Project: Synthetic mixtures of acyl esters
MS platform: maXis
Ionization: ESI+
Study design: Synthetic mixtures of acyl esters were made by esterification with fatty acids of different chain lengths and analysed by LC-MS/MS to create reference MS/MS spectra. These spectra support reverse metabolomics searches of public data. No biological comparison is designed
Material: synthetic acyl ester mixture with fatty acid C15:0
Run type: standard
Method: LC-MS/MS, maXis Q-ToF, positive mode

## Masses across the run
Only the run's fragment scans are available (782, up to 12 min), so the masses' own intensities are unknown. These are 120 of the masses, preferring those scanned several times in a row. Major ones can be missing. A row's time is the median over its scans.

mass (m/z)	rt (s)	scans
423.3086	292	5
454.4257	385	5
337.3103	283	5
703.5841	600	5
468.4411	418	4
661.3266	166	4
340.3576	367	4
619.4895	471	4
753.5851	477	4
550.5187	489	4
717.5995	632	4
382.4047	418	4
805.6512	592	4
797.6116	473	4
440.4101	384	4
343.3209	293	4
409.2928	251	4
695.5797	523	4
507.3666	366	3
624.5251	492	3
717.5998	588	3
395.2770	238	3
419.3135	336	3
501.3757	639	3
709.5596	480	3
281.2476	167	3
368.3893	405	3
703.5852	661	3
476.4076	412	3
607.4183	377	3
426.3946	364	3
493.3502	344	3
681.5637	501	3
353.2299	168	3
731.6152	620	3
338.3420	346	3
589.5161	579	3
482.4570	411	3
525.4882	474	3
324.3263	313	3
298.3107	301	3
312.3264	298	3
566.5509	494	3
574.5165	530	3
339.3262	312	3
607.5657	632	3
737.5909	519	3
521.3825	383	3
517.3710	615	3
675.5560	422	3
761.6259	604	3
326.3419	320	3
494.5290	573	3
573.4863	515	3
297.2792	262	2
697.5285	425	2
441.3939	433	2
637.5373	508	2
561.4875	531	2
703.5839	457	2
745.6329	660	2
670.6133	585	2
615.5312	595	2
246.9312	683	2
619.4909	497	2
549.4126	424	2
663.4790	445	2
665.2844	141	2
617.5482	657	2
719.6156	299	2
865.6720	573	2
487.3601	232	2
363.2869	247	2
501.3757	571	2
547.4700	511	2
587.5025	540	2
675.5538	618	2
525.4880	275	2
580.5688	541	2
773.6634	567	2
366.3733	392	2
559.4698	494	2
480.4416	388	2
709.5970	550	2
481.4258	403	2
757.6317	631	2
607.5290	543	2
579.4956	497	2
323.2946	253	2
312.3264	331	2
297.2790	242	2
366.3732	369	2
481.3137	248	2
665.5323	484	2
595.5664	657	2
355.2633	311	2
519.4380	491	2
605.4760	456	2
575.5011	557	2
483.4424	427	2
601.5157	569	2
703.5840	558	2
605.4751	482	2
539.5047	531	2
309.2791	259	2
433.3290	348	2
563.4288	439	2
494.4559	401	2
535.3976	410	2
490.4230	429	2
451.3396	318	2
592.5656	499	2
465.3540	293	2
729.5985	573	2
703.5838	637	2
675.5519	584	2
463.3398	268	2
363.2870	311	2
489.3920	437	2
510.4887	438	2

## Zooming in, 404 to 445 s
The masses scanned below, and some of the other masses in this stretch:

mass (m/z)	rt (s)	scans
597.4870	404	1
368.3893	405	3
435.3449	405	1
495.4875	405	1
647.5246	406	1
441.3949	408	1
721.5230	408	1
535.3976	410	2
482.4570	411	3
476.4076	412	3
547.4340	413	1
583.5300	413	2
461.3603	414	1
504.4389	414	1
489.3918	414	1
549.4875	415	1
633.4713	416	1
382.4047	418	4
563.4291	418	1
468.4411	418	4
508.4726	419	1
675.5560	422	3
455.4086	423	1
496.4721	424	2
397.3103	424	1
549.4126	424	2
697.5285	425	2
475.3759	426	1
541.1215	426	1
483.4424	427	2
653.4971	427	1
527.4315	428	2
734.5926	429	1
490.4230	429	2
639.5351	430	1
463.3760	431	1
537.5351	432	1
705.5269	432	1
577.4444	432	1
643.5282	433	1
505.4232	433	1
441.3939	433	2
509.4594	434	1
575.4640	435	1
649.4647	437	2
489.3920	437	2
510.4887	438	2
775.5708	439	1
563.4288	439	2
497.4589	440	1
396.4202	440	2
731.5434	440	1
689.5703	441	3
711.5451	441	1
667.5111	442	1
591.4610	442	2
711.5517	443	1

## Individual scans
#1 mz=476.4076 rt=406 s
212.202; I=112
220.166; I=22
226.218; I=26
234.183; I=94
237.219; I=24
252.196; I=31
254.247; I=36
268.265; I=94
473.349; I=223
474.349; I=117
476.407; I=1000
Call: The ion is C28H55NNaO3+. Another ion of the same compound would help confirm this.

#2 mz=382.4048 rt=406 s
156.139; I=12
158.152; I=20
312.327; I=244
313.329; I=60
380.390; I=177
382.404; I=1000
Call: [M+H]+ of C25H51NO; probably amylamine-C20:0, CCCCCCCCCCCCCCCCCCCC(=O)NCCCCC or a near isomer.
Structure candidates for C25H51NO [M+H]+, most likely first: amylamine-C20:0, CCCCCCCCCCCCCCCCCCCC(=O)NCCCCC 0.23 | CCCCCCCCCCCCCCCCCCCC(=O)NCC(C)CC (in silico) 0.05 | CCCCCCCCCCCCCCCCCCCC(=O)NCCC(C)C (in silico) 0.03 | something else 0.69
Fragment ions: 156.139: C9H18NO+ | 312.327: C20H42NO+ (loss of C5H10) | 382.404: precursor

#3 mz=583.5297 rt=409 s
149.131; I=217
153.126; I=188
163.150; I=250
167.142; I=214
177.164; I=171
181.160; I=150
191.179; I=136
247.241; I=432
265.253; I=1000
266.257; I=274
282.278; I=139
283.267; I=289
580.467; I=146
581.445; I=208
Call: Tentative formulas, best first: C36H71O5+ 0.60. Top candidate: [M+H]+ of C36H70O5. Assuming C36H71O5+: assigned product ions: 265.253 C18H33O+, 247.241 C18H31+, 191.179 C14H23+, 177.164 C13H21+, 167.142 C11H19O+.

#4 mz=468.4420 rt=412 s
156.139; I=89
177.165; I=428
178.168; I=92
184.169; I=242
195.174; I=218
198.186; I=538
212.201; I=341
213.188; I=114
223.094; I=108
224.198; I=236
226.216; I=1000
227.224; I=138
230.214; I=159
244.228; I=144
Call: Ion C29H58NO3+, likely [M+H]+ of C29H57NO3; structure open. This scan alone may not settle the call.
Structure candidates for C29H57NO3 [M+H]+, most likely first: CCCCCCCCCCCCCCCCCC(=O)NCCCCCCCCCCC(=O)O (in silico) 0.11 | [6-(2-methylbutylamino)-6-oxohexyl] octadecanoate, CCCCCCCCCCCCCCCCCC(=O)OCCCCCC(=O)NCC(C)CC 0.03 | 2-(octadecanoylamino)undecanoic acid, CCCCCCCCCCCCCCCCCC(=O)NC(CCCCCCCCC)C(=O)O 0.03 | something else 0.83
Fragment ions: 184.169: C11H22NO+ | 195.174: C13H23O+ | 212.201: C13H26NO+ | 226.216: C14H28NO+ | 244.228: C14H30NO2+

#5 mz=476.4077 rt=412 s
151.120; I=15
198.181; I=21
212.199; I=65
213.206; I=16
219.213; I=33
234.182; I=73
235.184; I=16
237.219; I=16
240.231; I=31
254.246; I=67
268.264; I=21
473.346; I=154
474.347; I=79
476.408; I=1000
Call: Ion formula probably C28H55NNaO3+. Another ion of the same compound would help confirm this.

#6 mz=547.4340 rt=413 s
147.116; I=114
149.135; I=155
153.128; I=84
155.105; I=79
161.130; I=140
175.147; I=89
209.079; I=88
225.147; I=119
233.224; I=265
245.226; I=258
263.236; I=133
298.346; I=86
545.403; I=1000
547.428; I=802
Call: Low-mass fragments fit 153.128 C10H17O+, 147.116 C11H15+.

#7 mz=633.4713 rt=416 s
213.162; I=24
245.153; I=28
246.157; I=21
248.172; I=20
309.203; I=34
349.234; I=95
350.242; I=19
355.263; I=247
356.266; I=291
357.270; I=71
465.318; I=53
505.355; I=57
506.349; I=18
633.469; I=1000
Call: The ion is C38H65O7+.

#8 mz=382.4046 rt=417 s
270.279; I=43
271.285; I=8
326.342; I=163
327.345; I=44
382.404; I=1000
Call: Ion C25H52NO+, likely [M+H]+ of C25H51NO; structure open.
Fragment ions: 270.279: C17H36NO+ (loss of C8H16) | 326.342: C21H44NO+ (loss of C4H8) | 382.404: precursor

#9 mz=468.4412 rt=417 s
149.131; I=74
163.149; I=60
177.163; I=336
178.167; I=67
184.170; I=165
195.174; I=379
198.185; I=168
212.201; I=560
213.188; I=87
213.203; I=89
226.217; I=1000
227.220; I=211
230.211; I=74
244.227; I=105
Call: Ion formula probably C29H58NO3+.
Fragment ions: 163.149: C12H19+ | 177.163: C13H21+ | 184.170: C11H22NO+ | 195.174: C13H23O+ | 198.185: C12H24NO+ | 212.201: C13H26NO+ | 226.217: C14H28NO+ | 230.211: C13H28NO2+ | 244.227: C14H30NO2+

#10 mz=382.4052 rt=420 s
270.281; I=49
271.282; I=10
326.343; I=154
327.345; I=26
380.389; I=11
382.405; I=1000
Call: Ion C25H52NO+, likely [M+H]+ of C25H51NO; structure open.
Fragment ions: 326.343: C21H44NO+ (loss of C4H8) | 382.405: precursor

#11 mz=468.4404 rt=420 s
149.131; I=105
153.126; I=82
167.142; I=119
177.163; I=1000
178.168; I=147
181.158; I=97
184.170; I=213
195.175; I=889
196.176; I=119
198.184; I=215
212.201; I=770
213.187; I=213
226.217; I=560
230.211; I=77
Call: Ion formula probably C29H58NO3+.
Fragment ions: 177.163: C13H21+ | 184.170: C11H22NO+ | 195.175: C13H23O+ | 198.184: C12H24NO+ | 212.201: C13H26NO+ | 226.217: C14H28NO+ | 230.211: C13H28NO2+

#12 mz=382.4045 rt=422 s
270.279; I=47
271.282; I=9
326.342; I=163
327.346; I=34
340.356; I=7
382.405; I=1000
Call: Ion C25H52NO+, likely [M+H]+ of C25H51NO; structure open.
Fragment ions: 270.279: C17H36NO+ (loss of C8H16) | 326.342: C21H44NO+ (loss of C4H8) | 340.356: C22H46NO+ (loss of C3H6) | 382.405: precursor

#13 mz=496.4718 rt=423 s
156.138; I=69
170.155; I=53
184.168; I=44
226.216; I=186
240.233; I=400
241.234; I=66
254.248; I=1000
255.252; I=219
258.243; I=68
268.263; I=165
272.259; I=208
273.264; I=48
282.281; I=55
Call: Ion C31H62NO3+, likely [M+H]+ of C31H61NO3; structure open.
Fragment ions: 156.138: C9H18NO+ | 170.155: C10H20NO+ | 226.216: C14H28NO+ | 240.233: C15H30NO+ | 254.248: C16H32NO+ | 258.243: C15H32NO2+ | 268.263: C17H34NO+ | 272.259: C16H34NO2+

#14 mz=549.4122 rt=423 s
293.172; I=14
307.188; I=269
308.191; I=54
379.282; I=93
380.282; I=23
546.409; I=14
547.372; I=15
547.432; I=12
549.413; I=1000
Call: Ion formula probably C31H58NaO6+.
Fragment ions: 293.172: C15H26NaO4+ | 307.188: C16H28NaO4+ | 549.413: precursor

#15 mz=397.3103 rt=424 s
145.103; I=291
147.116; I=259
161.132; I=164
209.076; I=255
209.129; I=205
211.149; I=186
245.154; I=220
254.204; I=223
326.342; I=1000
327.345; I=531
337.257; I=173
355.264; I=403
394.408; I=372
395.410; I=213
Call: Ion formula probably C27H41O2+.

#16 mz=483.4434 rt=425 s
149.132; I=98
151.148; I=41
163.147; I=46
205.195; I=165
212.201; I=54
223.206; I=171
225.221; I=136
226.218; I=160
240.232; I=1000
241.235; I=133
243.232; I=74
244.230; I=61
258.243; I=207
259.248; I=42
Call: Ion formula probably C30H59O4+. Some main peaks are unassigned, so the spectrum may be mixed.

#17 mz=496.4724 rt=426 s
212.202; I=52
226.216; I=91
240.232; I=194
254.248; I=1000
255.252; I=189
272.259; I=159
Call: Ion C31H62NO3+, likely [M+H]+ of C31H61NO3; structure open. Likely class: Fatty Acyls.
Fragment ions: 212.202: C13H26NO+ | 226.216: C14H28NO+ | 240.232: C15H30NO+ | 254.248: C16H32NO+ | 272.259: C16H34NO2+

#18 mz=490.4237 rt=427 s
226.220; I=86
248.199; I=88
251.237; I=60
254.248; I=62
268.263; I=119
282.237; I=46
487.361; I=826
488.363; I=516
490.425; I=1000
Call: The ion is C29H57NNaO3+. Another ion of the same compound would help confirm this. Some main peaks are unassigned, so the spectrum may be mixed.

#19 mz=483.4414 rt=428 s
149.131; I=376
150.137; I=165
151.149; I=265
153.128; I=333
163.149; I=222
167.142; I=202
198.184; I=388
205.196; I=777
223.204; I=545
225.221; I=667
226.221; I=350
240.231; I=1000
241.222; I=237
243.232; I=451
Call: Ion C30H59O4+, likely [M+H]+ of C30H58O4; structure open.

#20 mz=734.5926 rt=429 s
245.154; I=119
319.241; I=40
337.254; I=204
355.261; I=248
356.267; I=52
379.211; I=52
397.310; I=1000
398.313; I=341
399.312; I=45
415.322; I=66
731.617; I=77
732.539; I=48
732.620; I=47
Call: Ion formula probably C44H80NO7+.
Structure candidates for C44H76O7 [M+NH4]+, most likely first: CCCCCCCCCC(=O)OC1CCC2(C)C(C1)CC(OC(=O)CCCCCCCCC)C1C2CC(O)C2(C)C(C(C)CCC(=O)O)CCC12 0.06 | CCCCCCCCCC(=O)OC1CC2CC(O)CCC2(C)C2CC(OC(=O)CCCCCCCCC)C3(C)C(C(C)CCC(=O)O)CCC3C12 0.05 | something else 0.89
Fragment ions: 245.154: C16H21O2+ | 319.241: C24H31+ | 337.254: C24H33O+ | 355.261: C24H35O2+ | 379.211: C21H31O6+ | 397.310: C27H41O2+ | 415.322: C27H43O3+

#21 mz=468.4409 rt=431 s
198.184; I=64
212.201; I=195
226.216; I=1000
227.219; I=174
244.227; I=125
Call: Ion formula probably C29H58NO3+. This scan alone may not settle the call.
Fragment ions: 198.184: C12H24NO+ | 212.201: C13H26NO+ | 226.216: C14H28NO+ | 244.227: C14H30NO2+

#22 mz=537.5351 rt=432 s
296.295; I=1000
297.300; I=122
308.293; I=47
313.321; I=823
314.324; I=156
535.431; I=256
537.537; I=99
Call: Tentative formulas, best first: C34H69N2O2+ 0.32.

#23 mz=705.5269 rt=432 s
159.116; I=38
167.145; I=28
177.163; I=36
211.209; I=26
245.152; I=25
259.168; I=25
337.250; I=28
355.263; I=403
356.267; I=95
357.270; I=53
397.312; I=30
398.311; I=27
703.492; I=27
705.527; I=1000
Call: Low-mass fragments fit 159.116 C12H15+.

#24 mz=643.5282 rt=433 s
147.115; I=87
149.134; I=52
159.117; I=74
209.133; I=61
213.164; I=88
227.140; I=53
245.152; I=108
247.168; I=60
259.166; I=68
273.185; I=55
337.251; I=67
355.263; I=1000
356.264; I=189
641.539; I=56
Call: Ion C41H71O5+, likely [M+H]+ of C41H70O5; structure open. Likely class: Steroids and steroid derivatives.
Structure candidates for C41H70O5 [M+H]+, most likely first: CCCCCCCC=CCCCCCCCC(=O)OC1CCC2(C)C(CCC3C2CC(O)C2(C)C(C(C)CCC(=O)O)CCC32)C1 0.43 | something else 0.57
Fragment ions: 159.117: C12H15+ | 209.133: C16H17+ | 213.164: C16H21+ | 245.152: C16H21O2+ | 273.185: C18H25O2+ | 337.251: C24H33O+ | 355.263: C24H35O2+

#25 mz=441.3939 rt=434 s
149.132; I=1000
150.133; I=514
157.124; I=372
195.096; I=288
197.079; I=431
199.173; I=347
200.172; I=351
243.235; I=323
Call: [M+H]+ of C27H52O4; probably 3-hydroxy lauric acid-C15:0, CCCCCCCCCCCCCCC(=O)OC(CCCCCCCCC)CC(=O)O or a near isomer. Some main peaks are unassigned, so the spectrum may be mixed.

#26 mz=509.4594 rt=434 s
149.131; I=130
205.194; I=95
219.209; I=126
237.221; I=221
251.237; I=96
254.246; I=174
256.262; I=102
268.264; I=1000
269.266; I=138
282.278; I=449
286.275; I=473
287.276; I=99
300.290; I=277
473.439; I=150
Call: Ion formula probably C32H61O4+. This scan alone may not settle the call. Some main peaks are unassigned, so the spectrum may be mixed.

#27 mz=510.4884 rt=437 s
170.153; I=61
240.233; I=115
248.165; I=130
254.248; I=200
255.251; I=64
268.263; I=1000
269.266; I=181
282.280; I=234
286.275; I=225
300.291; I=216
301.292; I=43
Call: Ion C32H64NO3+, likely [M+H]+ of C32H63NO3; structure open.
Fragment ions: 170.153: C10H20NO+ | 240.233: C15H30NO+ | 254.248: C16H32NO+ | 268.263: C17H34NO+ | 282.280: C18H36NO+ | 286.275: C17H36NO2+ | 300.291: C18H38NO2+

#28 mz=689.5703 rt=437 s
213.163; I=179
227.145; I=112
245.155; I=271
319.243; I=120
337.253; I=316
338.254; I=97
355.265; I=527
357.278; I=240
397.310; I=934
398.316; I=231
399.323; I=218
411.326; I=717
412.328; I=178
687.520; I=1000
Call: Ion C43H77O6+, likely [M+H]+ of C43H76O6; structure open.

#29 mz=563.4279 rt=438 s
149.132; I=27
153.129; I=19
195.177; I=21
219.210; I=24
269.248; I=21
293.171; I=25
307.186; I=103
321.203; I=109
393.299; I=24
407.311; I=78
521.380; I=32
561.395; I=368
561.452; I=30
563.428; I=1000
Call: Ion formula probably C32H60NaO6+.

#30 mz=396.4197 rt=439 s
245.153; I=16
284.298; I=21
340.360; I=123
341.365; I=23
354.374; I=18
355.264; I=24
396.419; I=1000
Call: Ion formula probably C26H54NO+. This scan alone may not settle the call.

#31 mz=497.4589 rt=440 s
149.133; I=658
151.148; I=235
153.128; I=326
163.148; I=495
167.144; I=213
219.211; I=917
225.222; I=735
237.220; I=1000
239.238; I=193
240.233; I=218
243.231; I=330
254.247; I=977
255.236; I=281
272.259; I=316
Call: [M+H]+ of 3-hydroxy palmitic acid-C15:0 (C31H60O4); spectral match. CCCCCCCCCCCCCCC(=O)OC(CCCCCCCCCCCCC)CC(=O)O Chain, branch and double-bond positions are not determined.
Fragment ions: 149.133: C11H17+ | 151.148: C11H19+ | 153.128: C10H17O+ | 163.148: C12H19+ | 167.144: C11H19O+ | 219.211: C16H27+ | 225.222: C15H29O+ | 237.220: C16H29O+ | 239.238: C16H31O+ | 243.231: C15H31O2+

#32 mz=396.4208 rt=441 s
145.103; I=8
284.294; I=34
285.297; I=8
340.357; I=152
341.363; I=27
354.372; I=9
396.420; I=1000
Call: Ion C26H54NO+, likely [M+H]+ of C26H53NO; structure open.
Structure candidates for C26H53NO [M+H]+, most likely first: N,N-dibutyloctadecanamide, CCCCCCCCCCCCCCCCCC(=O)N(CCCC)CCCC 0.08 | N,N-bis(2-methylpropyl)octadecanamide, CCCCCCCCCCCCCCCCCC(=O)N(CC(C)C)CC(C)C 0.03 | something else 0.89
Fragment ions: 284.294: C18H38NO+ (loss of C8H16) | 340.357: C22H46NO+ (loss of C4H8) | 354.372: C23H48NO+ (loss of C3H6) | 396.420: precursor

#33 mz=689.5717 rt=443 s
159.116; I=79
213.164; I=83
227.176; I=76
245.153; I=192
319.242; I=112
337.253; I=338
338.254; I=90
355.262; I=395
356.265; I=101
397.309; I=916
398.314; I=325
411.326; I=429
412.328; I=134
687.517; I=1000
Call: Ion C43H77O6+, likely [M+H]+ of C43H76O6; structure open. Some main peaks are unassigned, so the spectrum may be mixed.

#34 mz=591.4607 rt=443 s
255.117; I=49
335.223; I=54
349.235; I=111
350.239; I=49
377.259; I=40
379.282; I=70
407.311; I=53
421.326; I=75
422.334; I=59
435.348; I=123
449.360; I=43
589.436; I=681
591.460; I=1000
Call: Ion formula probably C34H64NaO6+. Another ion of the same compound would help confirm this.

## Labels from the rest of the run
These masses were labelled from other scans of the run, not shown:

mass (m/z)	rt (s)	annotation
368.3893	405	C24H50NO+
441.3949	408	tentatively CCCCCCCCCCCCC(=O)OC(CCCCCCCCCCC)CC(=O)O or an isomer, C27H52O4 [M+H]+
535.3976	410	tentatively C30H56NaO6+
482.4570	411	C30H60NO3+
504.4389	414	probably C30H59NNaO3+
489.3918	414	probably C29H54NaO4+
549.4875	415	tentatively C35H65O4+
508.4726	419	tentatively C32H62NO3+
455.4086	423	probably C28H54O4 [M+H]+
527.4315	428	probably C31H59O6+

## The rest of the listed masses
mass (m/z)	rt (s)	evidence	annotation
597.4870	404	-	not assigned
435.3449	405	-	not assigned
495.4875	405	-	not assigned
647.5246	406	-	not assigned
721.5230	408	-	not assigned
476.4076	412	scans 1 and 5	probably C28H55NNaO3+
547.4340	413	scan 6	not assigned
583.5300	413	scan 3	not assigned
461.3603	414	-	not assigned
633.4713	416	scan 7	probably C38H65O7+
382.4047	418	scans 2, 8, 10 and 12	likely amylamine-C20:0 or an isomer, C25H51NO [M+H]+
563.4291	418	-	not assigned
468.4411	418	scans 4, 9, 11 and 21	probably C29H57NO3 [M+H]+
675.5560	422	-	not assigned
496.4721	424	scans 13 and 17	probably C31H61NO3 [M+H]+
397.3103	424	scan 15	tentatively C27H41O2+
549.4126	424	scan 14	tentatively C31H58NaO6+
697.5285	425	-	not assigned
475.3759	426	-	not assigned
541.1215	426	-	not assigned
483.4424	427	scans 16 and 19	probably C30H58O4 [M+H]+
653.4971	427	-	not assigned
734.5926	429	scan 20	tentatively C44H80NO7+
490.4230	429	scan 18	probably C29H57NNaO3+ (the spectrum may be mixed)
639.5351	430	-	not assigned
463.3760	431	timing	probably [M+Na]+ of the molecule that gives 441.3939 (likely 3-hydroxy lauric acid-C15:0 or an isomer)
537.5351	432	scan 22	not assigned
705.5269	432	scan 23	not assigned
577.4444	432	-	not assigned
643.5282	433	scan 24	probably C41H70O5 [M+H]+
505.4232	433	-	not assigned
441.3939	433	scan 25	likely 3-hydroxy lauric acid-C15:0 or an isomer, C27H52O4 [M+H]+ (the spectrum may be mixed)
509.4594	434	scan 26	tentatively C32H61O4+ (the spectrum may be mixed)
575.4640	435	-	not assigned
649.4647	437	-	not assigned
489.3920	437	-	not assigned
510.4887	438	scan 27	probably C32H63NO3 [M+H]+
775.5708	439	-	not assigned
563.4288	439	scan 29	tentatively C32H60NaO6+
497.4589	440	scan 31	putatively 3-hydroxy palmitic acid-C15:0 or an isomer, C31H60O4 [M+H]+
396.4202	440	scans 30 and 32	probably C26H53NO [M+H]+
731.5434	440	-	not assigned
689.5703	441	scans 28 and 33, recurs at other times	probably C43H76O6 [M+H]+ (perhaps background, or a peak's tail)
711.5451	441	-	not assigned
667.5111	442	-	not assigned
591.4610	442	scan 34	tentatively C34H64NaO6+
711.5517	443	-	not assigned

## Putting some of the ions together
- At 433 s, 2 masses probably come from one molecule, likely 3-hydroxy lauric acid-C15:0 or an isomer (C27H52O4): 441.3939 [M+H]+ and 463.3760 [M+Na]+.